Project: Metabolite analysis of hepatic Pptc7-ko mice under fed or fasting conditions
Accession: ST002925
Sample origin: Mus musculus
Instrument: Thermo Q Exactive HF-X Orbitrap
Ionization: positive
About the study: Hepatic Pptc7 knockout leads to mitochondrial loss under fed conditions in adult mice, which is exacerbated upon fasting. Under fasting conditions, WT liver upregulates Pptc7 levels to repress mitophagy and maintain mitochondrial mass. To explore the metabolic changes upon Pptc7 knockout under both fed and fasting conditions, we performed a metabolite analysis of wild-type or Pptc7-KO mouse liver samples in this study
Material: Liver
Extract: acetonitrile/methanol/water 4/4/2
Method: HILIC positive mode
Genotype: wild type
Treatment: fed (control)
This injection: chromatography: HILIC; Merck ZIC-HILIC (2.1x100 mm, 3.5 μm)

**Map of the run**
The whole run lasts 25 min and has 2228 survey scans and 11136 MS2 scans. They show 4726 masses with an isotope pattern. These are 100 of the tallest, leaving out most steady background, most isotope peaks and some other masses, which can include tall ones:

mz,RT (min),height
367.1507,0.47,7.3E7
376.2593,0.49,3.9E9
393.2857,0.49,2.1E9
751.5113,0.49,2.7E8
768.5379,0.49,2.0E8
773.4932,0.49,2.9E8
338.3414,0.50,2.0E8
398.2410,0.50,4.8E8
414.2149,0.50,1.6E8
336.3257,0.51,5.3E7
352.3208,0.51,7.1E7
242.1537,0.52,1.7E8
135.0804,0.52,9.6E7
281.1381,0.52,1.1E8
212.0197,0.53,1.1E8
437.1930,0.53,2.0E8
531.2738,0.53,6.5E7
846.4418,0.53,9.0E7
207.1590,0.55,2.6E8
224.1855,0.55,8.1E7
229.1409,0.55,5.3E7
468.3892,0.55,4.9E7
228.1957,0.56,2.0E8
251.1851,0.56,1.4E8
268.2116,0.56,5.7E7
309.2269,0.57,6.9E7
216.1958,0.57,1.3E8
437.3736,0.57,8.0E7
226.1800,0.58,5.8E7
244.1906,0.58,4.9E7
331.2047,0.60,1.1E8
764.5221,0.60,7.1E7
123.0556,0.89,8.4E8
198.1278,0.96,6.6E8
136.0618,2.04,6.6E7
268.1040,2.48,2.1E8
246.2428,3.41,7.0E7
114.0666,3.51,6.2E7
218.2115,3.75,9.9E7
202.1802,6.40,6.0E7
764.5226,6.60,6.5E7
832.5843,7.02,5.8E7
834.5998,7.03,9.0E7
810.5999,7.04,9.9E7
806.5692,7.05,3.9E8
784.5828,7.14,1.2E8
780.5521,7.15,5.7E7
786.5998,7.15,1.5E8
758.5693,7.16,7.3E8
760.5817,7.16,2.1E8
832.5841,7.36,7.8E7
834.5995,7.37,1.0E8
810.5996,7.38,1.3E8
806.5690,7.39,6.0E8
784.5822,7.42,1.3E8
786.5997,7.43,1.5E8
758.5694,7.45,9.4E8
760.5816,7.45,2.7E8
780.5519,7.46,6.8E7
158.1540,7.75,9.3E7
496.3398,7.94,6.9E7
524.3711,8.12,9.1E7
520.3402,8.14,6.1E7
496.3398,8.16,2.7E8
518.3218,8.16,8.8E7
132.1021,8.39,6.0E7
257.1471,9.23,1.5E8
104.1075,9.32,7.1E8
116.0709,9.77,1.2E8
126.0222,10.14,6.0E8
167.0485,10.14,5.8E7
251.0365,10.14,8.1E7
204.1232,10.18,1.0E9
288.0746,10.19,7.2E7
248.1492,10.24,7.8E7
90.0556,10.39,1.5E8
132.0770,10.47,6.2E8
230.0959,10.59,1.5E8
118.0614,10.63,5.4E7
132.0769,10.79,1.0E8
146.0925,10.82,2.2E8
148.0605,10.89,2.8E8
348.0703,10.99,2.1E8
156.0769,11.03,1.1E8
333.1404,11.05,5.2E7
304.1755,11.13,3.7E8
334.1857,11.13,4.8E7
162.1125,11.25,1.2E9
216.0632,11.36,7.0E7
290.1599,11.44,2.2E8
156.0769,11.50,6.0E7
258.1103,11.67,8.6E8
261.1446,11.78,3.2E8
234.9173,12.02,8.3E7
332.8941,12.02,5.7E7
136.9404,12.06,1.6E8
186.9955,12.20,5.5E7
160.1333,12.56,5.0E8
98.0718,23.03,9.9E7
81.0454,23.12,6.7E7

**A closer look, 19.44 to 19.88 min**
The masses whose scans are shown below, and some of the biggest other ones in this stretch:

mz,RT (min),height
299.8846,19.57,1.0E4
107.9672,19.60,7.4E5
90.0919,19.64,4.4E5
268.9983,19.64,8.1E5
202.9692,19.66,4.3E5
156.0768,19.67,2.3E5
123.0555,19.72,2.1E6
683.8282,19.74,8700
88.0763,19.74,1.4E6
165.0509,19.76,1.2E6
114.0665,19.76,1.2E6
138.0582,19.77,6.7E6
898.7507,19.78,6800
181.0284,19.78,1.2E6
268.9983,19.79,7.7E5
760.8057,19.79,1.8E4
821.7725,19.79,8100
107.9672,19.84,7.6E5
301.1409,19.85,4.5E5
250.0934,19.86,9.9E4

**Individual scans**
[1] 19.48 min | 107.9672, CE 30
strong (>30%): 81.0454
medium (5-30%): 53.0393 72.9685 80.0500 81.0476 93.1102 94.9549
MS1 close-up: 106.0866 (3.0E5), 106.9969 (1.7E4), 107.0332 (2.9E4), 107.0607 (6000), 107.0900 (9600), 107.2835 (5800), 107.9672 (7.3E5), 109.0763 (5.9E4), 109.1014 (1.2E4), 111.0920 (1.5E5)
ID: No confident formula. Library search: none.

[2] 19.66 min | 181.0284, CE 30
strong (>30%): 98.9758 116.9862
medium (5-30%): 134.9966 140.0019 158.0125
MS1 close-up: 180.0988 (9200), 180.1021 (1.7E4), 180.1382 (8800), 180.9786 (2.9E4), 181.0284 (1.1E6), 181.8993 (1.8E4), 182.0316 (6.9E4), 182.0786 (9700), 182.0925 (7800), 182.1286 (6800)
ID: Reads as calcium adduct ion (CaC6H9N2O2+). Estimated probability 0.89.

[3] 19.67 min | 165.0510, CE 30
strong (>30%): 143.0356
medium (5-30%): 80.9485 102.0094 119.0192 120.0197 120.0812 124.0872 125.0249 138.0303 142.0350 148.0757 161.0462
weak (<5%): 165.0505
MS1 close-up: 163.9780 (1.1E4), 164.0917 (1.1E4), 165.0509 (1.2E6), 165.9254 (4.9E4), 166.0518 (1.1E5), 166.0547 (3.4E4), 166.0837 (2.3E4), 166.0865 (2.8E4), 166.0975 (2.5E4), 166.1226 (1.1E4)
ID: Reads as magnesium adduct ion (MgC6H9N2O2+). A better scan would help confirm this. Estimated probability 0.92.

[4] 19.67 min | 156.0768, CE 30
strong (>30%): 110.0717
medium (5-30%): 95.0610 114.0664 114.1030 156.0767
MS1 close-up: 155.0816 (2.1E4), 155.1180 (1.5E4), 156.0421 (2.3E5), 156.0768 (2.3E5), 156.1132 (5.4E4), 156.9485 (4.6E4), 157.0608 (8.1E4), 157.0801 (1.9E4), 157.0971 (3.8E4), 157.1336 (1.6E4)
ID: [M+H]+ of C6H9N3O2, probably histidine, NC(Cc1c[nH]cn1)C(=O)O. Estimated probability 0.89. Class: Carboxylic acids and derivatives. The spectrum may be mixed.
Chance of each structure for C6H9N3O2 [M+H]+: histidine, NC(Cc1c[nH]cn1)C(=O)O (0.89); something else (0.11)
Assigned peaks: 156.0767 precursor; 114.0664 C4H8N3O+; 110.0717 C5H8N3+ histidine immonium; 95.0610 C5H7N2+

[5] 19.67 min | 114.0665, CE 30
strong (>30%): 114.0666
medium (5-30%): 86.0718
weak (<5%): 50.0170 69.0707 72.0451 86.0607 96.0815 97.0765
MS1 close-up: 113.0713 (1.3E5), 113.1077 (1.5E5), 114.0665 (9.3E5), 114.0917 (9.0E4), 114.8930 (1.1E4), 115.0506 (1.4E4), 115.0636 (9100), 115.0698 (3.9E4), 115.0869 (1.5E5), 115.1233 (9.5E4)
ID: Tentatively Creatinine, CN1CC(=O)NC1=N or a related isomer (C4H7N3O, [M+H]+). Estimated probability 0.52. Class: Carboxylic acids and derivatives.
Chance of each structure: Creatinine, CN1CC(=O)NC1=N as [M+H]+ (0.37); Creatine, CN(CC(=O)O)C(=N)N as [M+H-H2O]+ (0.07); something else (0.56)
Assigned peaks: 114.0666 precursor; 86.0718 C3H8N3+; 72.0451 C3H6NO+

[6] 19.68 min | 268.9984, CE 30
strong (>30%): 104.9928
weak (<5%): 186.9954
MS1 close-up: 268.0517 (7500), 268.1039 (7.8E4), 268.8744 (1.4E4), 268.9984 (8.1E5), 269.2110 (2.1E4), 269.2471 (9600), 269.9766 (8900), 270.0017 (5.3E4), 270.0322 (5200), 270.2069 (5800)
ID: Reads as salt cluster ion (C6H9O6Na4+). Estimated probability 0.97.

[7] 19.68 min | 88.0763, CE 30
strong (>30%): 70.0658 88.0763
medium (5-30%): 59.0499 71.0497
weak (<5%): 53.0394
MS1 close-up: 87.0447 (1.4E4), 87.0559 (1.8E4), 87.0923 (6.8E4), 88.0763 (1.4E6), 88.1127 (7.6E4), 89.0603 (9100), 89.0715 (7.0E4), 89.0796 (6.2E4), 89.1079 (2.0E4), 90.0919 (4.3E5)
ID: C4H10NO+; most likely C4H9NO as [M+H]+. No structure assigned. Estimated probability 0.87.
Chance of each structure for C4H9NO [M+H]+: 3-aminobut-3-en-2-ol, C=C(N)C(C)O (0.12); 1-aminobut-3-en-1-ol, C=CCC(N)O (0.04); 2-methylazetidin-2-ol, CC1(O)CCN1 (0.04); something else (0.80)
Assigned peaks: 88.0763 precursor; 71.0497 C4H7O+; 70.0658 C4H8N+; 59.0499 C3H7O+; 53.0394 C4H5+

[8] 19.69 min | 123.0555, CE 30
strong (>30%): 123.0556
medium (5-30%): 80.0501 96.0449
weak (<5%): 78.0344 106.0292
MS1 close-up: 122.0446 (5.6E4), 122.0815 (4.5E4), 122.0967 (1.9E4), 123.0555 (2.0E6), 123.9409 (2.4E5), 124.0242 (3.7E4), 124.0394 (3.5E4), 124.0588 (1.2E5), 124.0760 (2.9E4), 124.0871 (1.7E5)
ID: Tentatively Nicotinamide, NC(=O)c1cccnc1 (C6H6N2O, [M+H]+). Estimated probability 0.65. Class: Pyridines and derivatives.
Chance of each structure for C6H6N2O [M+H]+: Nicotinamide, NC(=O)c1cccnc1 (0.65); something else (0.35)
Assigned peaks: 123.0556 precursor; 106.0292 C6H4NO+; 96.0449 C5H6NO+; 80.0501 C5H6N+; 78.0344 C5H4N+

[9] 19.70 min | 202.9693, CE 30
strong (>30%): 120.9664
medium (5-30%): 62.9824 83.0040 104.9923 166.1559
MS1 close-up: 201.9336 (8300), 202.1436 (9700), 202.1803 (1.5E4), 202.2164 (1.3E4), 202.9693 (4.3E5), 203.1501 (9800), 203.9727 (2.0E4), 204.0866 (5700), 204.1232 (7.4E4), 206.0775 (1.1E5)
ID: Reads as salt cluster ion (C2H6O6PNa2+). A better scan would help confirm this. Estimated probability 0.95.

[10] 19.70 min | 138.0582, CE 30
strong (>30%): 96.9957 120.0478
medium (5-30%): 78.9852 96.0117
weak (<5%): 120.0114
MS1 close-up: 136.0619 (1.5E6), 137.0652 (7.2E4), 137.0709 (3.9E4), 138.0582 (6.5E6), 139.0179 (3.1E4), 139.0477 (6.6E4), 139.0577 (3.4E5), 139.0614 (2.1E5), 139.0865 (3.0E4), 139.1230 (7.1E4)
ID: Losses from the precursor: H2O to 120.0478, C3H9N to 78.9852. No confident formula. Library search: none.

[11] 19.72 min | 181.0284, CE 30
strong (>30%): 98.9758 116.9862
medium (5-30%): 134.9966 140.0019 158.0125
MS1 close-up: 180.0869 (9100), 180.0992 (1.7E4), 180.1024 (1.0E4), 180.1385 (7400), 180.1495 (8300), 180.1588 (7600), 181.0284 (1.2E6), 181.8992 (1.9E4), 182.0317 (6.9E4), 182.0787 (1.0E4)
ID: Reads as calcium adduct ion (CaC6H9N2O2+). Estimated probability 0.89.

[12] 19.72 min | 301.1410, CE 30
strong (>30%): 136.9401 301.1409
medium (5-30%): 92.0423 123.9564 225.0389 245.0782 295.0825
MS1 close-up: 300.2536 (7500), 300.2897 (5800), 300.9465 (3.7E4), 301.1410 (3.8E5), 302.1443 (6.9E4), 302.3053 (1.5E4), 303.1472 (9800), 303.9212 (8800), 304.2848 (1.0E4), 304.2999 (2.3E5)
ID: Ion formula probably C16H22NaO4+.

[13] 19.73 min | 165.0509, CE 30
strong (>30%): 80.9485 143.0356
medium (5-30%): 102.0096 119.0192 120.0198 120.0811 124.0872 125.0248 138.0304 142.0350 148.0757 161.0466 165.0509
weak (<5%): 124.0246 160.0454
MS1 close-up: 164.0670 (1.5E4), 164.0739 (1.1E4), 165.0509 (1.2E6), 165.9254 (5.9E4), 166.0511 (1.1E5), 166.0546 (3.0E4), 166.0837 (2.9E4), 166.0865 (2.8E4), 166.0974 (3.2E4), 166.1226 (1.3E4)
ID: Reads as magnesium adduct ion (MgC6H9N2O2+). A better scan would help confirm this. Estimated probability 0.92.

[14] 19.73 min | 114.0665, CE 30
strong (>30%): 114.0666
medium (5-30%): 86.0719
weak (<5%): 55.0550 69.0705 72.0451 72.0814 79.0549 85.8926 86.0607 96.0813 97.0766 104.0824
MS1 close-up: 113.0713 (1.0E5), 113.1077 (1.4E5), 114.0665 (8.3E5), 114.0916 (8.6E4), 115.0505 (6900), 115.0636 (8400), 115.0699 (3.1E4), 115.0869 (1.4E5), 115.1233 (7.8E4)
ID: Tentatively Creatinine, CN1CC(=O)NC1=N or a related isomer (C4H7N3O, [M+H]+). Estimated probability 0.53. Class: Carboxylic acids and derivatives.
Chance of each structure: Creatinine, CN1CC(=O)NC1=N as [M+H]+ (0.38); Creatine, CN(CC(=O)O)C(=N)N as [M+H-H2O]+ (0.07); something else (0.55)
Assigned peaks: 114.0666 precursor; 86.0719 C3H8N3+; 72.0451 C3H6NO+

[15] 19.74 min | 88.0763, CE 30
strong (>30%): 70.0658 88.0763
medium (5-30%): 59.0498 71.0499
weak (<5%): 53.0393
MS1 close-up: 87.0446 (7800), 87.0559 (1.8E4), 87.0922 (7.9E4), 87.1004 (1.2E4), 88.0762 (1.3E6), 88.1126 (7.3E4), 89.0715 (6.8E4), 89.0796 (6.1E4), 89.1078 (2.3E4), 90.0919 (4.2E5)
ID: C4H10NO+; most likely C4H9NO as [M+H]+. No structure assigned. Estimated probability 0.87.
Chance of each structure for C4H9NO [M+H]+: 3-aminobut-3-en-2-ol, C=C(N)C(C)O (0.12); 1-aminobut-3-en-1-ol, C=CCC(N)O (0.04); 2-methylazetidin-2-ol, CC1(O)CCN1 (0.04); something else (0.80)
Assigned peaks: 88.0763 precursor; 71.0499 C4H7O+; 70.0658 C4H8N+; 59.0498 C3H7O+; 53.0393 C4H5+

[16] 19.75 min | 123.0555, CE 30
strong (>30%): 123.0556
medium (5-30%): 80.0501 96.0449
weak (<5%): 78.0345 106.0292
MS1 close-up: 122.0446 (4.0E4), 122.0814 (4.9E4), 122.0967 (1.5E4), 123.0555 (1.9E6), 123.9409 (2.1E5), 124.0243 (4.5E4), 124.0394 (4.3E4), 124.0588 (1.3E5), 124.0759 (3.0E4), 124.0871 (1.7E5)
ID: Tentatively Nicotinamide, NC(=O)c1cccnc1 (C6H6N2O, [M+H]+). Estimated probability 0.64. Class: Pyridines and derivatives.
Chance of each structure for C6H6N2O [M+H]+: Nicotinamide, NC(=O)c1cccnc1 (0.64); something else (0.36)
Assigned peaks: 123.0556 precursor; 106.0292 C6H4NO+; 96.0449 C5H6NO+; 80.0501 C5H6N+; 78.0345 C5H4N+

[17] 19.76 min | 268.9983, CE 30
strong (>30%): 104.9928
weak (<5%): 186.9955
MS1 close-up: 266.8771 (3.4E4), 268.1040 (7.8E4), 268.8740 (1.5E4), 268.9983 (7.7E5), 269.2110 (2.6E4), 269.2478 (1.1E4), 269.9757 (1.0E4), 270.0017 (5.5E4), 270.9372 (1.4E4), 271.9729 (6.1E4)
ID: Reads as salt cluster ion (C6H9O6Na4+). Estimated probability 0.97.

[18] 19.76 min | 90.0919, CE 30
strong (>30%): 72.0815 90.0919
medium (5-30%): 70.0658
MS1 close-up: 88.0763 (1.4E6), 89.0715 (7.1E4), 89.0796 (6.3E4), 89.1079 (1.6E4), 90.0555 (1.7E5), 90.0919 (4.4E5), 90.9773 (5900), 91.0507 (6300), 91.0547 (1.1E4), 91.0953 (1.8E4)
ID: Losses from the precursor: H2O to 72.0815. Low-mass fragments fit 72.0815 C4H10N+. No confident formula. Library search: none.

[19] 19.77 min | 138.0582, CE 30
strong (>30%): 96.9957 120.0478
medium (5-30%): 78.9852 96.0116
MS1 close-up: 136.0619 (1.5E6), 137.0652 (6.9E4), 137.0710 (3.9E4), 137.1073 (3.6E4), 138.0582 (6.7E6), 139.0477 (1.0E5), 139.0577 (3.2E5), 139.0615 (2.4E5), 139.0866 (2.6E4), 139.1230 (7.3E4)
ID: Losses from the precursor: H2O to 120.0478, C3H9N to 78.9852. No confident formula. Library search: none.

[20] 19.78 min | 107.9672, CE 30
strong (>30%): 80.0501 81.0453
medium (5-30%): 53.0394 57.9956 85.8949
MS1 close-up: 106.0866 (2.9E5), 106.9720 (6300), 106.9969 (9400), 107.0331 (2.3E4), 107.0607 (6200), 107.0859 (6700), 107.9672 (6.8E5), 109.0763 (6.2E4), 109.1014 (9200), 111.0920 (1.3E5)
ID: No confident formula. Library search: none.

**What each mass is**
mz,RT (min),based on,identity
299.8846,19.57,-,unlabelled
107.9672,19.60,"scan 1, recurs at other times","unlabelled (perhaps background, or a peak's tail)"
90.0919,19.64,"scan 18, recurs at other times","unlabelled (perhaps background, or a peak's tail)"
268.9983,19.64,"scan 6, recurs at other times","probably a salt cluster ion (perhaps background, or a peak's tail)"
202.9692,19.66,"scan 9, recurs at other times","probably a salt cluster ion (perhaps background, or a peak's tail)"
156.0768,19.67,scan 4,"likely histidine, C6H9N3O2 [M+H]+ (the spectrum may be mixed)"
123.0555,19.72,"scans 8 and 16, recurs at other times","tentatively Nicotinamide, C6H6N2O [M+H]+ (perhaps background, or a peak's tail)"
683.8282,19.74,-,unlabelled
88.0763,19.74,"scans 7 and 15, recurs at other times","probably C4H9NO [M+H]+ (perhaps background, or a peak's tail)"
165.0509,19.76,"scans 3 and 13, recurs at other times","probably a magnesium adduct ion (perhaps background, or a peak's tail)"
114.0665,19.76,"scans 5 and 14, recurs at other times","tentatively Creatinine or an isomer, C4H7N3O [M+H]+ (perhaps background, or a peak's tail)"
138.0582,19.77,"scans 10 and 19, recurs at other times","unlabelled (perhaps background, or a peak's tail)"
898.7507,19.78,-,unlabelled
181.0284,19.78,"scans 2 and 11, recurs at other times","probably a calcium adduct ion (perhaps background, or a peak's tail)"
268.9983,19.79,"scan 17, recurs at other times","probably a salt cluster ion (perhaps background, or a peak's tail)"
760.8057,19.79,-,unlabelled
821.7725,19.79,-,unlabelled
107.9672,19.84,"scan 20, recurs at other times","unlabelled (perhaps background, or a peak's tail)"
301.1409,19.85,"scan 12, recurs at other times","tentatively C16H22NaO4+ (perhaps background, or a peak's tail)"
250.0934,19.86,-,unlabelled